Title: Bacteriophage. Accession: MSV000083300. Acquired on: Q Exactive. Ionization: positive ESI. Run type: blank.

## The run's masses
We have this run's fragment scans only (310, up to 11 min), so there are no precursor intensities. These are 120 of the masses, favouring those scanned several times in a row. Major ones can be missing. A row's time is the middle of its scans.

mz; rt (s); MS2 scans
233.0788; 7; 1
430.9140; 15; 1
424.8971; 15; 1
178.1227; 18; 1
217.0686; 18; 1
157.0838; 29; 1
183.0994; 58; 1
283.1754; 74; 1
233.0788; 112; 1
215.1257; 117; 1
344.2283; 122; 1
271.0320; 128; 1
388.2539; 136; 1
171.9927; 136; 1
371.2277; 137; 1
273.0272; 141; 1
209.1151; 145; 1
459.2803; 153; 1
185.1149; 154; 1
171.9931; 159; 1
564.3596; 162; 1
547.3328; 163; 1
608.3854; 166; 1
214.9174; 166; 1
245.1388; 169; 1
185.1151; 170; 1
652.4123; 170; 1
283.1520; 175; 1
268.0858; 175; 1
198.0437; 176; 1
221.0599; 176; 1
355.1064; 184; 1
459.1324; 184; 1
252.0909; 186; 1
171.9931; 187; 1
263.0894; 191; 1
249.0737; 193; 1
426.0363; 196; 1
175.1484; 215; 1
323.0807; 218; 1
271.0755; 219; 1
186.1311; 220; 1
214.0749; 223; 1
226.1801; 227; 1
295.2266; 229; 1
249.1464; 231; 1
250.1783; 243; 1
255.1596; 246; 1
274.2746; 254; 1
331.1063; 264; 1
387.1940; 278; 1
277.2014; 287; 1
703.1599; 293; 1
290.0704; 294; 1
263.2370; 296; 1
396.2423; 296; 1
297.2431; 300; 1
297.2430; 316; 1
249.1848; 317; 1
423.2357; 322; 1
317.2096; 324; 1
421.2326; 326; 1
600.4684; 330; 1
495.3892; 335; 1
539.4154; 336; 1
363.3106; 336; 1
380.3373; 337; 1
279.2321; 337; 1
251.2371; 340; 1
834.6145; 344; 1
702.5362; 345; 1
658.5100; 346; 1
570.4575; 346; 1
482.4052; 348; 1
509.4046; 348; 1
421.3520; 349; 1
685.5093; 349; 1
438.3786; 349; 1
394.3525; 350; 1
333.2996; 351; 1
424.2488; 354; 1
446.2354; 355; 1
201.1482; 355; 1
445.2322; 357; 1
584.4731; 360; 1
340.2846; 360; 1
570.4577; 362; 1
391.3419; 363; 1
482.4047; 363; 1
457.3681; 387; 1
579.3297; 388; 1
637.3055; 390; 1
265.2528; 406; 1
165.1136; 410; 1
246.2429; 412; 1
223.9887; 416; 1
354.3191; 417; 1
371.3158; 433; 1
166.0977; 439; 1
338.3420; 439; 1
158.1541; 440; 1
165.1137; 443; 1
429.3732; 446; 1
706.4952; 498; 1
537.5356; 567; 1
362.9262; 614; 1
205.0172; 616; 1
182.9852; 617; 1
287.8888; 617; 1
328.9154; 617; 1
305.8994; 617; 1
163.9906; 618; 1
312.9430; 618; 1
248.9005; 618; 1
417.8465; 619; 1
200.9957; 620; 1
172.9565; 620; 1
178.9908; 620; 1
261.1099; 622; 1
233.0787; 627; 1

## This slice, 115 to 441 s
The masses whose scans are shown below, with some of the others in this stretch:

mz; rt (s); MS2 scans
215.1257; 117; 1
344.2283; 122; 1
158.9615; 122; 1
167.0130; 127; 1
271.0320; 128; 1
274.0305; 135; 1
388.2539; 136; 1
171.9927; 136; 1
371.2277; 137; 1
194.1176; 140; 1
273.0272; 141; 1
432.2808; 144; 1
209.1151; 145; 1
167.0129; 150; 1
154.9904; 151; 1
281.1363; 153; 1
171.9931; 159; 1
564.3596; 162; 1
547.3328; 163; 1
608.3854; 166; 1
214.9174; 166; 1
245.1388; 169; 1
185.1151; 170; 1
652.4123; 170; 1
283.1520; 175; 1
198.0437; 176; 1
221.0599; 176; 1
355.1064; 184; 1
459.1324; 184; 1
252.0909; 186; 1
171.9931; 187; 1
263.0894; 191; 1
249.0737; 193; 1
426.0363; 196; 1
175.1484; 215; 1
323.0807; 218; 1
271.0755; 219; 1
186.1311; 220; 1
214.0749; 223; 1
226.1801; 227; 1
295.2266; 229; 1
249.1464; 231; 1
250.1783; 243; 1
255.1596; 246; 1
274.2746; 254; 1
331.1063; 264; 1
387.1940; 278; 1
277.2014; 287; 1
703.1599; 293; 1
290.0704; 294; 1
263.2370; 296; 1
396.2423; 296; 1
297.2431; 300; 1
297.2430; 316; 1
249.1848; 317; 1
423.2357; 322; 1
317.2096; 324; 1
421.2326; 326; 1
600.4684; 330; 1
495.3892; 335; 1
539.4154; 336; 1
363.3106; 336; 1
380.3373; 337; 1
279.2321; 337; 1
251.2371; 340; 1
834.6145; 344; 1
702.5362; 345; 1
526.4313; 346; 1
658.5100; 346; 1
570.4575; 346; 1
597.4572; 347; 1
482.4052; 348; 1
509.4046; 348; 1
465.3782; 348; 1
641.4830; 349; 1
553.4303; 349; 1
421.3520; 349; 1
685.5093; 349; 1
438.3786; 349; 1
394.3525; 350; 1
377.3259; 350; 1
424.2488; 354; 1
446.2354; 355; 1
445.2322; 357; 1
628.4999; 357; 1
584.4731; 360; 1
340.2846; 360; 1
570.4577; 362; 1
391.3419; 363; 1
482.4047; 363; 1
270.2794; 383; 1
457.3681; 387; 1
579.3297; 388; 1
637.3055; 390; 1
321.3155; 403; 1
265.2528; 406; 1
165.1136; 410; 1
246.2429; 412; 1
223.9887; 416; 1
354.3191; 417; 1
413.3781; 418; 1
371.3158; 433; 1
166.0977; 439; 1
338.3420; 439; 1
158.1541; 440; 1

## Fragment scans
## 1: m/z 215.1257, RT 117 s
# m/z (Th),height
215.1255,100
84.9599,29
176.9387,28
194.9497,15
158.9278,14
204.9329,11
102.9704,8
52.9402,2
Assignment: Likely inorganic or metal-containing ion. Confidence 0.80.

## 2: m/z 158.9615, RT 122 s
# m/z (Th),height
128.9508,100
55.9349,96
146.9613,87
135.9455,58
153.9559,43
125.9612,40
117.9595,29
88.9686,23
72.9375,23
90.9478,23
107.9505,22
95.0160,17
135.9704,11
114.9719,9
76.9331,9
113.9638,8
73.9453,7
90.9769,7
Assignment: Likely salt cluster ion. Confidence 0.80.

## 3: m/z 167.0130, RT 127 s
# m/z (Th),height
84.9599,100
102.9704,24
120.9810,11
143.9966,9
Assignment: Likely inorganic or metal-containing ion. Confidence 0.80.

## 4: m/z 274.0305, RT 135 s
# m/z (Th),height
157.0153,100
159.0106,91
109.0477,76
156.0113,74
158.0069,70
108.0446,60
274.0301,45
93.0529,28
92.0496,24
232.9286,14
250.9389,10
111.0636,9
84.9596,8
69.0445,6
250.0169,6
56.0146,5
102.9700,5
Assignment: By mass alone: 108.0446 C6H6NO+, 92.0496 C6H6N+, 69.0445 C3H5N2+.

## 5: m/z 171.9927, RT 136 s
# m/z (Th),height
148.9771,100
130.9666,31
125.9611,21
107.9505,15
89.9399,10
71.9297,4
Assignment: Likely inorganic or metal-containing ion. Confidence 0.80.

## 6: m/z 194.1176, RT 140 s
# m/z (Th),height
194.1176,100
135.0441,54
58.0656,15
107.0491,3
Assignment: C11H16NO2+; most likely C11H16NO2 as [M]+. No structure assigned. Confidence 0.88.
Peak assignments: 58.0656 C3H8N+; 107.0491 C7H7O+ (C4H9NO lost); 135.0441 C8H7O2+ (C3H9N lost); 194.1176 C11H16NO2+ (precursor)
Chance of each structure for C11H16NO2 [M]+: (4-carboxyphenyl)methyl-trimethylazanium, C[N+](C)(C)Cc1ccc(C(=O)O)cc1 (0.52); (3-carboxyphenyl)methyl-trimethylazanium, C[N+](C)(C)Cc1cccc(C(=O)O)c1 (0.06); something else (0.42)

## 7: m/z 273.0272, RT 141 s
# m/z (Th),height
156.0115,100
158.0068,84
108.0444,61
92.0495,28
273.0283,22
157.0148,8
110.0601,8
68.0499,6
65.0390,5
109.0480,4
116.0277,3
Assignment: By mass alone: 110.0601 C6H8NO+, 108.0444 C6H6NO+, 92.0495 C6H6N+, 68.0499 C4H6N+, 65.0390 C5H5+.

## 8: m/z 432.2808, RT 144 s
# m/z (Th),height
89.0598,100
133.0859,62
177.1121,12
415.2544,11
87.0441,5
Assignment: [M+NH4]+ of C18H38O10, probably Nonaethylene glycol, OCCOCCOCCOCCOCCOCCOCCOCCOCCO. Confidence 0.88. Likely class: Organooxygen compounds.
Peak assignments: 87.0441 C4H7O2+; 89.0598 C4H9O2+ from *CCOCCO; 133.0859 C6H13O3+ from *CCOCCOCCO; 177.1121 C8H17O4+ from *CCOCCOCCOCCO; 415.2544 C18H39O10+ (NH3 lost)
Chance of each structure for C18H38O10 [M+NH4]+: Nonaethylene glycol, OCCOCCOCCOCCOCCOCCOCCOCCOCCO (0.88); something else (0.12)

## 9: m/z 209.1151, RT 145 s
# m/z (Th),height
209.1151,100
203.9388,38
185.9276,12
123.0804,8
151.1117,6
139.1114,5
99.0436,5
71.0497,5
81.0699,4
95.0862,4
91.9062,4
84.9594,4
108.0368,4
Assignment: Ion formula probably C10H18NaO3+. This spectrum alone may not be enough to confirm it.

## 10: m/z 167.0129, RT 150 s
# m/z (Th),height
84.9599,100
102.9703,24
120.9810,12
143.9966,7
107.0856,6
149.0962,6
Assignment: Likely inorganic or metal-containing ion. Confidence 0.80.

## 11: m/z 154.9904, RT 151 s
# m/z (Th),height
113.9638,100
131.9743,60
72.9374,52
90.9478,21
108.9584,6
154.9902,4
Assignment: Likely inorganic or metal-containing ion. Confidence 0.80.

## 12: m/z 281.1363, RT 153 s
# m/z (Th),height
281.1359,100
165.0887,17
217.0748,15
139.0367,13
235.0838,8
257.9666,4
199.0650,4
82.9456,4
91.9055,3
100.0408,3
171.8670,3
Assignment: Ion formula probably C13H22NaO5+. A better scan would help confirm this.

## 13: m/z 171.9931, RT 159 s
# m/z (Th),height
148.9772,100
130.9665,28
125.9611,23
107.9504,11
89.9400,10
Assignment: Likely inorganic or metal-containing ion. Confidence 0.80.

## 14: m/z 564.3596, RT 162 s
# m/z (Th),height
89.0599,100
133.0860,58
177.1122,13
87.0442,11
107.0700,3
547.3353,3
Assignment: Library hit: dodecaethylene glycol; C24H50O13; [M+NH4]+; OCCOCCOCCOCCOCCOCCOCCOCCOCCOCCOCCOCCO. Compound class: Organooxygen compounds.
Peak assignments: 87.0442 C4H7O2+; 89.0599 C4H9O2+ from *CCOCCO; 133.0860 C6H13O3+ from *CCOCCOCCO; 177.1122 C8H17O4+ from *CCOCCOCCOCCO

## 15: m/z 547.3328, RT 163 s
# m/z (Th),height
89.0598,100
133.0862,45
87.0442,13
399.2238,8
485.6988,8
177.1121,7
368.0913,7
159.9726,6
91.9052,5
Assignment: Elutes with scan 14, and the two masses fit one molecule, C24H50O13, as [M+NH4]+ there and [M+H]+ here. Tentatively dodecaethylene glycol, OCCOCCOCCOCCOCCOCCOCCOCCOCCOCCOCCOCCO (C24H50O13, [M+H]+). Confidence 0.59. Likely class: Organooxygen compounds.
Peak assignments: 87.0442 C4H7O2+; 89.0598 C4H9O2+; 133.0862 C6H13O3+; 177.1121 C8H17O4+; 399.2238 C17H35O10+
Chance of each structure for C24H50O13 [M+H]+: dodecaethylene glycol, OCCOCCOCCOCCOCCOCCOCCOCCOCCOCCOCCOCCO (0.59); something else (0.41)

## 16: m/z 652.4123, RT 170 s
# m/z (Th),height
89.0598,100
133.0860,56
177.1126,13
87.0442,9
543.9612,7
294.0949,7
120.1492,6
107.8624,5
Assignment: [M+NH4]+ of C28H58O15, probably HO-PEG14-OH, OCCOCCOCCOCCOCCOCCOCCOCCOCCOCCOCCOCCOCCOCCO. Confidence 0.85. Likely class: Organooxygen compounds.
Peak assignments: 87.0442 C4H7O2+; 89.0598 C4H9O2+ from *CCOCCO; 133.0860 C6H13O3+ from *CCOCCOCCO; 177.1126 C8H17O4+ from *CCOCCOCCOCCO
Chance of each structure for C28H58O15 [M+NH4]+: HO-PEG14-OH, OCCOCCOCCOCCOCCOCCOCCOCCOCCOCCOCCOCCOCCOCCO (0.85); something else (0.15)

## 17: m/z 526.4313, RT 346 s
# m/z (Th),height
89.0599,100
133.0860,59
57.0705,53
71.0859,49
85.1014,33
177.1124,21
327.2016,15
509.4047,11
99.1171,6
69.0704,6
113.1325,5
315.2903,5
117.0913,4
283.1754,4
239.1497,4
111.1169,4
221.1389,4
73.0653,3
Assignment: Tentatively CCCCCCCCCCCCCOCCOCCOCCOCCOCCOCCOCCO or a related isomer (C27H56O8, [M+NH4]+). Confidence 0.69. Likely class: Organooxygen compounds.
Peak assignments: 57.0705 C4H9+; 69.0704 C5H9+; 71.0859 C5H11+; 85.1014 C6H13+; 99.1171 C7H15+; 113.1325 C8H17+; 327.2016 C14H31O8+; 509.4047 C27H57O8+ (NH3 lost)

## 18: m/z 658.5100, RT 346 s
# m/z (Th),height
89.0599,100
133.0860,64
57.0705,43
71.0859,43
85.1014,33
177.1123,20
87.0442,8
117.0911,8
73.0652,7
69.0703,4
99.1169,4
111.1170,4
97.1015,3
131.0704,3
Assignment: Tentatively C13-Alcohol-10-ethoxylate, CCCCCCCCCCCCCOCCOCCOCCOCCOCCOCCOCCOCCOCCOCCO or a related isomer (C33H68O11, [M+NH4]+). Confidence 0.53. Likely class: Organooxygen compounds.
Peak assignments: 57.0705 C4H9+; 69.0703 C5H9+; 71.0859 C5H11+; 73.0652 C4H9O+; 85.1014 C6H13+; 87.0442 C4H7O2+; 89.0599 C4H9O2+; 99.1169 C7H15+; 111.1170 C8H15+; 117.0911 C6H13O2+; 133.0860 C6H13O3+; 177.1123 C8H17O4+
Chance of each structure for C33H68O11 [M+NH4]+: C13-Alcohol-10-ethoxylate, CCCCCCCCCCCCCOCCOCCOCCOCCOCCOCCOCCOCCOCCOCCO (0.38); CC(C)CCCCCCCCCCOCCOCCOCCOCCOCCOCCOCCOCCOCCOCCO (0.04); something else (0.58)

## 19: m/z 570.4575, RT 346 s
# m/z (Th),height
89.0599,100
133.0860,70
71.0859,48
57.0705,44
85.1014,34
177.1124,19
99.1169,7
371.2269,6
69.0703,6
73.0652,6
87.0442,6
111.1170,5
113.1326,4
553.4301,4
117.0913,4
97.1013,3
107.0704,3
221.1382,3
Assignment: Tentatively CCCCCCCCCCCCCOCCOCCOCCOCCOCCOCCOCCOCCO or a related isomer (C29H60O9, [M+NH4]+). Confidence 0.52. Likely class: Organooxygen compounds.
Peak assignments: 57.0705 C4H9+; 69.0703 C5H9+; 71.0859 C5H11+; 73.0652 C4H9O+; 85.1014 C6H13+; 87.0442 C4H7O2+; 89.0599 C4H9O2+; 99.1169 C7H15+; 111.1170 C8H15+; 113.1326 C8H17+; 117.0913 C6H13O2+; 133.0860 C6H13O3+; 177.1124 C8H17O4+; 553.4301 C29H61O9+ (NH3 lost)
Chance of each structure for C29H60O9 [M+NH4]+: CCCCCCCCCCCCCOCCOCCOCCOCCOCCOCCOCCOCCO (0.41); CC(C)CCCCCCCCCCOCCOCCOCCOCCOCCOCCOCCOCCO (0.10); something else (0.49)

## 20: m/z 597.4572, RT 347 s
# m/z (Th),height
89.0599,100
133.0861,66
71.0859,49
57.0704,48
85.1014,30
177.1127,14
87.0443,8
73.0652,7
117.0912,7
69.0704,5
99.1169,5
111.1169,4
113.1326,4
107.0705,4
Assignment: The ion is C31H65O10+. Confidence 0.99. Likely class: Organooxygen compounds.
Peak assignments: 57.0704 C4H9+; 69.0704 C5H9+; 71.0859 C5H11+; 73.0652 C4H9O+; 85.1014 C6H13+; 87.0443 C4H7O2+; 89.0599 C4H9O2+; 99.1169 C7H15+; 111.1169 C8H15+; 117.0912 C6H13O2+; 133.0861 C6H13O3+; 177.1127 C8H17O4+

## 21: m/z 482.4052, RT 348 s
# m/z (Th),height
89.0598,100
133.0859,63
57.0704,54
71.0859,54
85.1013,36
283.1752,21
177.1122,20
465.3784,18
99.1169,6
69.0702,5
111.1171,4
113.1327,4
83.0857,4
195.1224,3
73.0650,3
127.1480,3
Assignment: C25H56NO7+; most likely C25H52O7 as [M+NH4]+. No structure assigned. Confidence 0.92. Likely class: Organooxygen compounds.
Peak assignments: 57.0704 C4H9+; 69.0702 C5H9+; 71.0859 C5H11+; 85.1013 C6H13+; 99.1169 C7H15+; 111.1171 C8H15+; 113.1327 C8H17+; 283.1752 C12H27O7+; 465.3784 C25H53O7+ (NH3 lost)

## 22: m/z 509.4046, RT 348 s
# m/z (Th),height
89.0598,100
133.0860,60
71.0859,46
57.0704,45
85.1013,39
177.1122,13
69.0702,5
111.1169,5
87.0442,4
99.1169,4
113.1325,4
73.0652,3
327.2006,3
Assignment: Elutes with scan 17, and the two masses fit one molecule, C27H56O8, as [M+NH4]+ there and [M+H]+ here. That would make the ion C27H57O8+.
Peak assignments: 57.0704 C4H9+; 69.0702 C5H9+; 71.0859 C5H11+; 85.1013 C6H13+; 87.0442 C4H7O2+; 99.1169 C7H15+; 111.1169 C8H15+

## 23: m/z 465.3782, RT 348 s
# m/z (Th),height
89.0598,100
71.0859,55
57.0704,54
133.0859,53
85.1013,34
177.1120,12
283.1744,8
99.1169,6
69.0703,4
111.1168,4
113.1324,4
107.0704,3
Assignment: Comes out with scan 21, and the two masses fit one molecule, C25H52O7, as [M+NH4]+ there and [M+H]+ here. So this ion is probably C25H53O7+.
Peak assignments: 57.0704 C4H9+; 69.0703 C5H9+; 71.0859 C5H11+; 85.1013 C6H13+; 99.1169 C7H15+; 111.1168 C8H15+

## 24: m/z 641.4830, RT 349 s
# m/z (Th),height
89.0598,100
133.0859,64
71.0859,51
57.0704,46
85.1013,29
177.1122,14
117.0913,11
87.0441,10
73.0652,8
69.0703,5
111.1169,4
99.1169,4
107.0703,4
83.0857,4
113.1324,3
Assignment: Elutes with scan 18, and the two masses fit one molecule, C33H68O11, as [M+NH4]+ there and [M+H]+ here. That would make the ion C33H69O11+.
Peak assignments: 57.0704 C4H9+; 69.0703 C5H9+; 71.0859 C5H11+; 73.0652 C4H9O+; 85.1013 C6H13+; 87.0441 C4H7O2+; 89.0598 C4H9O2+; 99.1169 C7H15+; 111.1169 C8H15+; 117.0913 C6H13O2+; 133.0859 C6H13O3+; 177.1122 C8H17O4+

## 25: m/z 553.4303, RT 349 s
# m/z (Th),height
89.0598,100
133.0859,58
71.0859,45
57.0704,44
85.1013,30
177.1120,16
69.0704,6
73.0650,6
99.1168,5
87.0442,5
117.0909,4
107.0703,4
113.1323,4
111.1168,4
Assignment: Comes out with scan 19, and the two masses fit one molecule, C29H60O9, as [M+NH4]+ there and [M+H]+ here. So this ion is probably C29H61O9+.
Peak assignments: 57.0704 C4H9+; 69.0704 C5H9+; 71.0859 C5H11+; 73.0650 C4H9O+; 85.1013 C6H13+; 87.0442 C4H7O2+; 89.0598 C4H9O2+; 99.1168 C7H15+; 133.0859 C6H13O3+; 177.1120 C8H17O4+

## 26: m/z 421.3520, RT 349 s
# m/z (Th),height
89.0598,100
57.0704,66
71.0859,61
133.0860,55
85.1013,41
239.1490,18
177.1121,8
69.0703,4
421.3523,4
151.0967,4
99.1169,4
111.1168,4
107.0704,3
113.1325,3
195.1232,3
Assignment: C23H49O6+; most likely C23H48O6 as [M+H]+. No structure assigned. Confidence 0.98. Likely class: Organooxygen compounds.
Peak assignments: 57.0704 C4H9+; 69.0703 C5H9+; 71.0859 C5H11+; 85.1013 C6H13+; 151.0967 C6H15O4+; 239.1490 C10H23O6+; 421.3523 C23H49O6+ (precursor)
Chance of each structure for C23H48O6 [M+H]+: 2-[2-[2-[2-(2-tridecoxyethoxy)ethoxy]ethoxy]ethoxy]ethanol, CCCCCCCCCCCCCOCCOCCOCCOCCOCCO (0.48); something else (0.52)

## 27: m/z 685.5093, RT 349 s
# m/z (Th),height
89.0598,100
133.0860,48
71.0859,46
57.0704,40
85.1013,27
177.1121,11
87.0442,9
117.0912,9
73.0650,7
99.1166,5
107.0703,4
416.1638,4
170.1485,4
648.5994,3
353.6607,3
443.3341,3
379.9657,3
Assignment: C35H73O12+; most likely C35H72O12 as [M+H]+. No structure assigned. Confidence 0.98. Likely class: Organooxygen compounds.
Peak assignments: 57.0704 C4H9+; 71.0859 C5H11+; 73.0650 C4H9O+; 85.1013 C6H13+; 87.0442 C4H7O2+; 89.0598 C4H9O2+; 99.1166 C7H15+; 117.0912 C6H13O2+; 133.0860 C6H13O3+; 177.1121 C8H17O4+

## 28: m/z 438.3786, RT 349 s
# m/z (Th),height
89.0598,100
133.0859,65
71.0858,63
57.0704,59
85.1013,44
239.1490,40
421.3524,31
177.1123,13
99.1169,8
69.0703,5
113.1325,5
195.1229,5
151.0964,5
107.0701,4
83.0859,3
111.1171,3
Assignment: Comes out with scan 26, and together they fit one molecule, C23H48O6, as [M+H]+ there and [M+NH4]+ here. The ion is then C23H52NO6+.
Peak assignments: 57.0704 C4H9+; 69.0703 C5H9+; 71.0858 C5H11+; 85.1013 C6H13+; 99.1169 C7H15+; 113.1325 C8H17+; 151.0964 C6H15O4+; 195.1229 C8H19O5+; 239.1490 C10H23O6+; 421.3524 C23H49O6+ (NH3 lost)

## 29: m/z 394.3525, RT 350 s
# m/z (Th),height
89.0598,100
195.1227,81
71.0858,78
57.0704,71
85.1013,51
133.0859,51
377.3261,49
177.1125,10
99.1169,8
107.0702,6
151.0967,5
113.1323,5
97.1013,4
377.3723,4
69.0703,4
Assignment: C21H48NO5+; most likely C21H44O5 as [M+NH4]+. No structure assigned. Confidence 0.99. Likely class: Organooxygen compounds.
Peak assignments: 57.0704 C4H9+; 69.0703 C5H9+; 71.0858 C5H11+; 85.1013 C6H13+; 97.1013 C7H13+; 99.1169 C7H15+; 107.0702 C4H11O3+; 113.1323 C8H17+; 151.0967 C6H15O4+; 195.1227 C8H19O5+; 377.3261 C21H45O5+ (NH3 lost)

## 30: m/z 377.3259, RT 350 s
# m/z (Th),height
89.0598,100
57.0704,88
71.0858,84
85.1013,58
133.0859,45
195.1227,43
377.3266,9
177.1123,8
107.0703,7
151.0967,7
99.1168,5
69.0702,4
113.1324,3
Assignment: Appears at about the same time as scan 29, and together they fit one molecule, C21H44O5, as [M+NH4]+ there and [M+H]+ here. Tentatively 2-[2-[2-(2-tridecoxyethoxy)ethoxy]ethoxy]ethanol, CCCCCCCCCCCCCOCCOCCOCCOCCO or a related isomer (C21H44O5, [M+H]+). Confidence 0.58. Likely class: Organooxygen compounds.
Peak assignments: 57.0704 C4H9+; 69.0702 C5H9+; 71.0858 C5H11+; 85.1013 C6H13+; 99.1168 C7H15+; 107.0703 C4H11O3+; 151.0967 C6H15O4+; 195.1227 C8H19O5+; 377.3266 C21H45O5+ (precursor)

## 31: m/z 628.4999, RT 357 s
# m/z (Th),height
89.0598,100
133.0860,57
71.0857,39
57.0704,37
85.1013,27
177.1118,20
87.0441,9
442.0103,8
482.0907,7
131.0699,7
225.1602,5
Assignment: C32H70NO10+; most likely C32H66O10 as [M+NH4]+. No structure assigned. Confidence 0.95. Likely class: Organooxygen compounds.
Peak assignments: 57.0704 C4H9+; 71.0857 C5H11+; 85.1013 C6H13+; 87.0441 C4H7O2+; 89.0598 C4H9O2+; 131.0699 C6H11O3+; 133.0860 C6H13O3+; 177.1118 C8H17O4+
Chance of each structure for C32H66O10 [M+NH4]+: CCCCCCCCCCCCCCOCCOCCOCCOCCOCCOCCOCCOCCOCCO (0.50); something else (0.50)

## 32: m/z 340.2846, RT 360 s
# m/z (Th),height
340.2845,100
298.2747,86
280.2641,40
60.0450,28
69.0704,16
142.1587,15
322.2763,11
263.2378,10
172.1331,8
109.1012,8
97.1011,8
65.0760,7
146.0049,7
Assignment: The ion is C20H38NO3+. Confidence 1.00.
Peak assignments: 60.0450 C2H6NO+; 69.0704 C5H9+; 97.1011 C7H13+; 109.1012 C8H13+; 142.1587 C9H20N+; 172.1331 C9H18NO2+; 263.2378 C18H31O+ (C2H7NO2 lost); 280.2641 C18H34NO+ (C2H4O2 lost); 298.2747 C18H36NO2+ (C2H2O lost); 340.2845 C20H38NO3+ (precursor)

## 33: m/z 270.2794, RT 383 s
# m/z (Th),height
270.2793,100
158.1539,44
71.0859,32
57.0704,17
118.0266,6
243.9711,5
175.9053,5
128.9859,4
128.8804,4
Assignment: C17H36NO+; most likely C17H35NO as [M+H]+. No structure assigned. Confidence 0.96.
Peak assignments: 57.0704 C4H9+; 71.0859 C5H11+; 158.1539 C9H20NO+; 270.2793 C17H36NO+ (precursor)
Chance of each structure for C17H35NO [M+H]+: N,N-bis(2-ethylhexyl)formamide, CCCCC(CC)CN(C=O)CC(CC)CCCC (0.28); N,N-dioctylformamide, CCCCCCCCN(C=O)CCCCCCCC (0.06); N-octylnonanamide, CCCCCCCCNC(=O)CCCCCCCC (0.04); something else (0.62)

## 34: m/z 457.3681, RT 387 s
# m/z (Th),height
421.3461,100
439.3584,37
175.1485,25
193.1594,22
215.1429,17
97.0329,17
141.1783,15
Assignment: The ion is C30H49O3+. Confidence 0.99.
Peak assignments: 175.1485 C13H19+; 193.1594 C13H21O+; 215.1429 C15H19O+; 421.3461 C30H45O+ (2 H2O lost); 439.3584 C30H47O2+ (H2O lost)

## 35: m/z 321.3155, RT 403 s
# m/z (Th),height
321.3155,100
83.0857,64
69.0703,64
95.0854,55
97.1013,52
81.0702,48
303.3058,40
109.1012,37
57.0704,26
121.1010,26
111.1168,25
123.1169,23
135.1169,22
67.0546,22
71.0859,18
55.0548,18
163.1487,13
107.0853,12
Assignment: The ion is C22H41O+. Confidence 1.00. Likely class: Fatty Acyls.
Peak assignments: 55.0548 C4H7+; 57.0704 C4H9+; 67.0546 C5H7+; 69.0703 C5H9+; 71.0859 C5H11+; 81.0702 C6H9+; 83.0857 C6H11+; 95.0854 C7H11+; 97.1013 C7H13+; 107.0853 C8H11+; 109.1012 C8H13+; 111.1168 C8H15+; 121.1010 C9H13+; 123.1169 C9H15+; 135.1169 C10H15+; 163.1487 C12H19+; 303.3058 C22H39+ (H2O lost); 321.3155 C22H41O+ (precursor)

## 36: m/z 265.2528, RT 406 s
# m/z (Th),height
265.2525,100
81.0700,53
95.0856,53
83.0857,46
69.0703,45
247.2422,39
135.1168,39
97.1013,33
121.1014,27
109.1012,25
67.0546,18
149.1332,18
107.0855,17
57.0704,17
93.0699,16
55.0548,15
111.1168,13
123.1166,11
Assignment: FA 18:1, C18H34O2, [M+H-H2O]+ (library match). Double-bond position and branching are not determined. (fatty acid).
Peak assignments: 55.0548 C4H7+; 57.0704 C4H9+; 67.0546 C5H7+; 69.0703 C5H9+; 81.0700 C6H9+; 83.0857 C6H11+; 93.0699 C7H9+; 95.0856 C7H11+; 97.1013 C7H13+; 107.0855 C8H11+; 109.1012 C8H13+; 111.1168 C8H15+; 121.1014 C9H13+; 123.1166 C9H15+; 135.1168 C10H15+; 149.1332 C11H17+; 247.2422 C18H31+ (H2O lost); 265.2525 C18H33O+ (precursor)

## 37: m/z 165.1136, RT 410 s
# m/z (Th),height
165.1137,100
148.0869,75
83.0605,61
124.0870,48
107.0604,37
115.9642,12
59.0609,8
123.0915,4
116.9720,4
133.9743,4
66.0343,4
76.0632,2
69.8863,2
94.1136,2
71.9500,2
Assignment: The ion is C8H13N4+. Confidence 1.00.
Peak assignments: 59.0609 C2H7N2+; 66.0343 C4H4N+ (C4H9N3 lost); 83.0605 C4H7N2+ (C4H6N2 lost); 107.0604 C6H7N2+ (C2H6N2 lost); 123.0915 C7H11N2+ (CH2N2 lost); 124.0870 C6H10N3+ (C2H3N lost); 148.0869 C8H10N3+ (NH3 lost); 165.1137 C8H13N4+ (precursor)

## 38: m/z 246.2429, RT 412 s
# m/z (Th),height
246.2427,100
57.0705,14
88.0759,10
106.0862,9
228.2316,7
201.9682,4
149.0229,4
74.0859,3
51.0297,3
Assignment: The ion is C14H32NO2+. Confidence 1.00.
Peak assignments: 57.0705 C4H9+; 228.2316 C14H30NO+ (H2O lost); 246.2427 C14H32NO2+ (precursor)

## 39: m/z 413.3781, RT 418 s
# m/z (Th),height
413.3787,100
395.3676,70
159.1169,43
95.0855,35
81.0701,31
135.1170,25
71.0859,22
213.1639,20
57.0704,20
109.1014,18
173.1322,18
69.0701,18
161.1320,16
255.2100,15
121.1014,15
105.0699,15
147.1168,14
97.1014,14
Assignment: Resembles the [M+H-H2O]+ spectrum of 7alpha-Hydroxycholesterol (CC(C)CCCC(C)C1CCC2C3C(O)C=C4CC(O)CCC4(C)C3CCC12C, m/z 385.3465); the precursor differs by +C2H4. That gives C29H49O+.
Peak assignments: 57.0704 C4H9+; 69.0701 C5H9+; 71.0859 C5H11+; 81.0701 C6H9+; 95.0855 C7H11+; 97.1014 C7H13+; 105.0699 C8H9+; 109.1014 C8H13+; 121.1014 C9H13+; 135.1170 C10H15+; 147.1168 C11H15+; 159.1169 C12H15+; 161.1320 C12H17+; 173.1322 C13H17+; 213.1639 C16H21+; 255.2100 C19H27+; 395.3676 C29H47+ (H2O lost); 413.3787 C29H49O+ (precursor)

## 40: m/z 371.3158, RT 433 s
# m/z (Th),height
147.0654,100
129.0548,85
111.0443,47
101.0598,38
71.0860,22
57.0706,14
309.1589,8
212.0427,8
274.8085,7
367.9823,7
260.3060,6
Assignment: Di(2-ethylhexyl) adipate, C22H42O4, [M+H]+, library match (level 2). SMILES CCCCC(CC)COC(=O)CCCCC(=O)OCC(CC)CCCC No standard was run, so an isomer is possible. (Fatty Acyls).
Peak assignments: 57.0706 C4H9+ from *CCCC; 71.0860 C5H11+; 101.0598 C5H9O2+; 111.0443 C6H7O2+; 129.0548 C6H9O3+; 147.0654 C6H11O4+

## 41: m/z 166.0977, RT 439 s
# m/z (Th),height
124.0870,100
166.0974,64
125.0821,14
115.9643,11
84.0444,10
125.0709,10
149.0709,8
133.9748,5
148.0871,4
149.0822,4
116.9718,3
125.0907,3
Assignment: C8H12N3O+; most likely C8H11N3O as [M+H]+. No structure assigned. Confidence 0.95. Likely class: Organonitrogen compounds.
Peak assignments: 84.0444 C4H6NO+ (C4H6N2 lost); 124.0870 C6H10N3+ (C2H2O lost); 125.0709 C6H9N2O+ (C2H3N lost); 148.0871 C8H10N3+ (H2O lost); 149.0709 C8H9N2O+ (NH3 lost); 166.0974 C8H12N3O+ (precursor)
Chance of each structure for C8H11N3O [M+H]+: N-(4,6-dimethylpyrimidin-2-yl)acetamide, CC(=O)Nc1nc(C)cc(C)n1 (0.05); N-(2,5-dimethylpyrimidin-4-yl)acetamide, CC(=O)Nc1nc(C)ncc1C (in silico) (0.05); something else (0.90)

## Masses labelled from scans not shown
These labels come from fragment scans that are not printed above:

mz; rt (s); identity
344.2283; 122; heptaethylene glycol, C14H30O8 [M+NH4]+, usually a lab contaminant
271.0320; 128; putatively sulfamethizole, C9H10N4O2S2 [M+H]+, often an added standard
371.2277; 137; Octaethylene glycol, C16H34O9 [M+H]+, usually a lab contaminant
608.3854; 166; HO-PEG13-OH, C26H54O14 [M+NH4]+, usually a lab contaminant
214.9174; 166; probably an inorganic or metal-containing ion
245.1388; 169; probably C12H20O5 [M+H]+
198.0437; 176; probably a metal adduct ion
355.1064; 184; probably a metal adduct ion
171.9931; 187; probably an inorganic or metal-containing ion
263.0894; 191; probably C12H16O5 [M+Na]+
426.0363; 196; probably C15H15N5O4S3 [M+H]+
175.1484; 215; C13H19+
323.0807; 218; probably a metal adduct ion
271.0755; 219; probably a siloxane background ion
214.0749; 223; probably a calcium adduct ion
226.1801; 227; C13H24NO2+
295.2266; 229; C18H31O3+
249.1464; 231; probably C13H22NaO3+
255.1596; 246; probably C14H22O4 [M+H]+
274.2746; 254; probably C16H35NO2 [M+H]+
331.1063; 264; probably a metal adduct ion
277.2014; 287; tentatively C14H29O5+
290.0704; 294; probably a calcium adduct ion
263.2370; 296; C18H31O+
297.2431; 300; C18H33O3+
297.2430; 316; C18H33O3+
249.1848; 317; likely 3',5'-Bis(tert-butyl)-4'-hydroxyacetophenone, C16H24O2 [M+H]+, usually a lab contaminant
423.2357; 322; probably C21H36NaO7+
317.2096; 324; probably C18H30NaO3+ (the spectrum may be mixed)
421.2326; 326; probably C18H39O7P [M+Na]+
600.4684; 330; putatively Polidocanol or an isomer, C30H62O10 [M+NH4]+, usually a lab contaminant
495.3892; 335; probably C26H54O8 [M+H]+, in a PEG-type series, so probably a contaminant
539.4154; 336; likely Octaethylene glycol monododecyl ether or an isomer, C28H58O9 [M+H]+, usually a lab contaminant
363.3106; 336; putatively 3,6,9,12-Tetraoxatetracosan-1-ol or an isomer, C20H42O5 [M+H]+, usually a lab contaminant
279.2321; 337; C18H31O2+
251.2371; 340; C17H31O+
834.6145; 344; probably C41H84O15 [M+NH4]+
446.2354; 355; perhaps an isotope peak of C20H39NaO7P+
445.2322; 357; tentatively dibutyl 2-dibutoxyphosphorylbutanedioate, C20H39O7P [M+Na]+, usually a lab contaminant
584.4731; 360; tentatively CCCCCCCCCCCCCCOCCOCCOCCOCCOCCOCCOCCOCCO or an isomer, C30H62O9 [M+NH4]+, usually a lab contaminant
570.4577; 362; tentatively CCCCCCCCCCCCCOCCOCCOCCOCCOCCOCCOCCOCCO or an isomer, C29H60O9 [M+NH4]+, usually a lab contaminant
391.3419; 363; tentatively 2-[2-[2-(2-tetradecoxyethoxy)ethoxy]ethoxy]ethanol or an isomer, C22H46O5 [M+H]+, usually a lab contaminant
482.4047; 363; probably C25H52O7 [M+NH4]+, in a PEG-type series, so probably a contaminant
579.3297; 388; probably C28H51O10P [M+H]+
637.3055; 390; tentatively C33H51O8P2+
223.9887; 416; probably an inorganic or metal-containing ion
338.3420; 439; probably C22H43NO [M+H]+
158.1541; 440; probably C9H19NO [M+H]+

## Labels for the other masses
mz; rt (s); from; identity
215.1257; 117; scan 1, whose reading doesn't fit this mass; not assigned
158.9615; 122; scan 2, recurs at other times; probably a salt cluster ion (perhaps background, or a peak's tail)
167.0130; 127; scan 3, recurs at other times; probably an inorganic or metal-containing ion (perhaps background, or a peak's tail)
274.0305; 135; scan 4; not assigned
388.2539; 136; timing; probably [M+NH4]+ of the molecule that gives 371.2277 (Octaethylene glycol), usually a lab contaminant
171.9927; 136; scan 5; probably an inorganic or metal-containing ion
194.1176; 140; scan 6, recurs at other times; probably C11H16NO2 [M]+ (perhaps background, or a peak's tail)
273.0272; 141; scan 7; not assigned
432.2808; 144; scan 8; likely Nonaethylene glycol, C18H38O10 [M+NH4]+, usually a lab contaminant
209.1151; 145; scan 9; tentatively C10H18NaO3+
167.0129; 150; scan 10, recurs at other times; probably an inorganic or metal-containing ion (perhaps background, or a peak's tail)
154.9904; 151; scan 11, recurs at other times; probably an inorganic or metal-containing ion (perhaps background, or a peak's tail)
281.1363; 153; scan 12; tentatively C13H22NaO5+
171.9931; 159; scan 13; probably an inorganic or metal-containing ion
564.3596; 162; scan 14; putatively dodecaethylene glycol, C24H50O13 [M+NH4]+, usually a lab contaminant
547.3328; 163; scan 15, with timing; probably [M+H]+ of the molecule that gives 564.3596 (putatively dodecaethylene glycol), usually a lab contaminant
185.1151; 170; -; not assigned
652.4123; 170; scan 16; likely HO-PEG14-OH, C28H58O15 [M+NH4]+, usually a lab contaminant
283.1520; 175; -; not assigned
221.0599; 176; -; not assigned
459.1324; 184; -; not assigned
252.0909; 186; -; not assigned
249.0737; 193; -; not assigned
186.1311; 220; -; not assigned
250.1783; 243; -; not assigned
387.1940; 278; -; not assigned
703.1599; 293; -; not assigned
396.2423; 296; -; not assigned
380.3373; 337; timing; probably [M+NH4]+ of the molecule that gives 363.3106 (putatively 3,6,9,12-Tetraoxatetracosan-1-ol or an isomer), usually a lab contaminant
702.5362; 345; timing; probably [M+NH4]+ of the molecule that gives 685.5093 (C35H72O12), in a PEG-type series, so probably a contaminant
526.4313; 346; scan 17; tentatively CCCCCCCCCCCCCOCCOCCOCCOCCOCCOCCOCCO or an isomer, C27H56O8 [M+NH4]+, usually a lab contaminant
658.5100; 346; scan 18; tentatively C13-Alcohol-10-ethoxylate or an isomer, C33H68O11 [M+NH4]+, usually a lab contaminant
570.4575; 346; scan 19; tentatively CCCCCCCCCCCCCOCCOCCOCCOCCOCCOCCOCCOCCO or an isomer, C29H60O9 [M+NH4]+, usually a lab contaminant
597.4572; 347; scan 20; C31H65O10+, in a PEG-type series, so probably a contaminant
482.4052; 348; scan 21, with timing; probably [M+NH4]+ of the molecule that gives 465.3782 (C25H52O7), in a PEG-type series, so probably a contaminant
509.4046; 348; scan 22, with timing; probably [M+H]+ of the molecule that gives 526.4313 (tentatively CCCCCCCCCCCCCOCCOCCOCCOCCOCCOCCOCCO or an isomer), usually a lab contaminant
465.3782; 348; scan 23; probably C25H52O7 [M+H]+, in a PEG-type series, so probably a contaminant
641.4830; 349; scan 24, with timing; probably [M+H]+ of the molecule that gives 658.5100 (tentatively C13-Alcohol-10-ethoxylate or an isomer), usually a lab contaminant
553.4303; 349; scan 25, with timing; probably [M+H]+ of the molecule that gives 570.4575 (tentatively CCCCCCCCCCCCCOCCOCCOCCOCCOCCOCCOCCOCCO or an isomer), usually a lab contaminant
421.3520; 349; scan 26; probably C23H48O6 [M+H]+, in a PEG-type series, so probably a contaminant
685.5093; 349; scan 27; probably C35H72O12 [M+H]+, in a PEG-type series, so probably a contaminant
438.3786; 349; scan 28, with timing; probably [M+NH4]+ of the molecule that gives 421.3520 (C23H48O6), in a PEG-type series, so probably a contaminant
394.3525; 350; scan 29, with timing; probably [M+NH4]+ of the molecule that gives 377.3259 (C21H44O5), usually a lab contaminant
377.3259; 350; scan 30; tentatively 2-[2-[2-(2-tridecoxyethoxy)ethoxy]ethoxy]ethanol or an isomer, C21H44O5 [M+H]+, usually a lab contaminant
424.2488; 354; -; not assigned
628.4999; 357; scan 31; probably C32H66O10 [M+NH4]+
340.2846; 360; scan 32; C20H38NO3+
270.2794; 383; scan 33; probably C17H35NO [M+H]+
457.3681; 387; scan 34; C30H49O3+
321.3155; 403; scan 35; C22H41O+
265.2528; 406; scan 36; putatively FA 18:1, C18H34O2 [M+H-H2O]+
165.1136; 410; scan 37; C8H13N4+
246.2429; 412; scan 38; C14H32NO2+
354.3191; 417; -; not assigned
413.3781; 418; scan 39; C29H49O+
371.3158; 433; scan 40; putatively Di(2-ethylhexyl) adipate, C22H42O4 [M+H]+, usually a lab contaminant
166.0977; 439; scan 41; probably C8H11N3O [M+H]+

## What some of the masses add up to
- At 137 s, 2 masses probably come from one molecule, Octaethylene glycol (C16H34O9), usually a lab contaminant: 371.2277 [M+H]+ and 388.2539 [M+NH4]+.
- At 162 s, 2 masses probably come from one molecule, putatively dodecaethylene glycol (C24H50O13), usually a lab contaminant: 564.3596 [M+NH4]+ and 547.3328 [M+H]+.
- At 336 s, 2 masses probably come from one molecule, putatively 3,6,9,12-Tetraoxatetracosan-1-ol or an isomer (C20H42O5), usually a lab contaminant: 363.3106 [M+H]+ and 380.3373 [M+NH4]+.
- At 346 s, 2 masses probably come from one molecule, tentatively CCCCCCCCCCCCCOCCOCCOCCOCCOCCOCCOCCO or an isomer (C27H56O8), usually a lab contaminant: 526.4313 [M+NH4]+ and 509.4046 [M+H]+.
- At 346 s, 2 masses probably come from one molecule, tentatively C13-Alcohol-10-ethoxylate or an isomer (C33H68O11), usually a lab contaminant: 658.5100 [M+NH4]+ and 641.4830 [M+H]+.
- At 346 s, 2 masses probably come from one molecule, tentatively CCCCCCCCCCCCCOCCOCCOCCOCCOCCOCCOCCOCCO or an isomer (C29H60O9), usually a lab contaminant: 570.4575 [M+NH4]+ and 553.4303 [M+H]+.
- At 348 s, 2 masses probably come from one molecule, C25H52O7, in a PEG-type series, so probably a contaminant: 465.3782 [M+H]+ and 482.4052 [M+NH4]+.
- At 349 s, 2 masses probably come from one molecule, C23H48O6, in a PEG-type series, so probably a contaminant: 421.3520 [M+H]+ and 438.3786 [M+NH4]+.
- At 349 s, 2 masses probably come from one molecule, C35H72O12, in a PEG-type series, so probably a contaminant: 685.5093 [M+H]+ and 702.5362 [M+NH4]+.
- At 350 s, 2 masses probably come from one molecule, tentatively 2-[2-[2-(2-tridecoxyethoxy)ethoxy]ethoxy]ethanol or an isomer (C21H44O5), usually a lab contaminant: 377.3259 [M+H]+ and 394.3525 [M+NH4]+.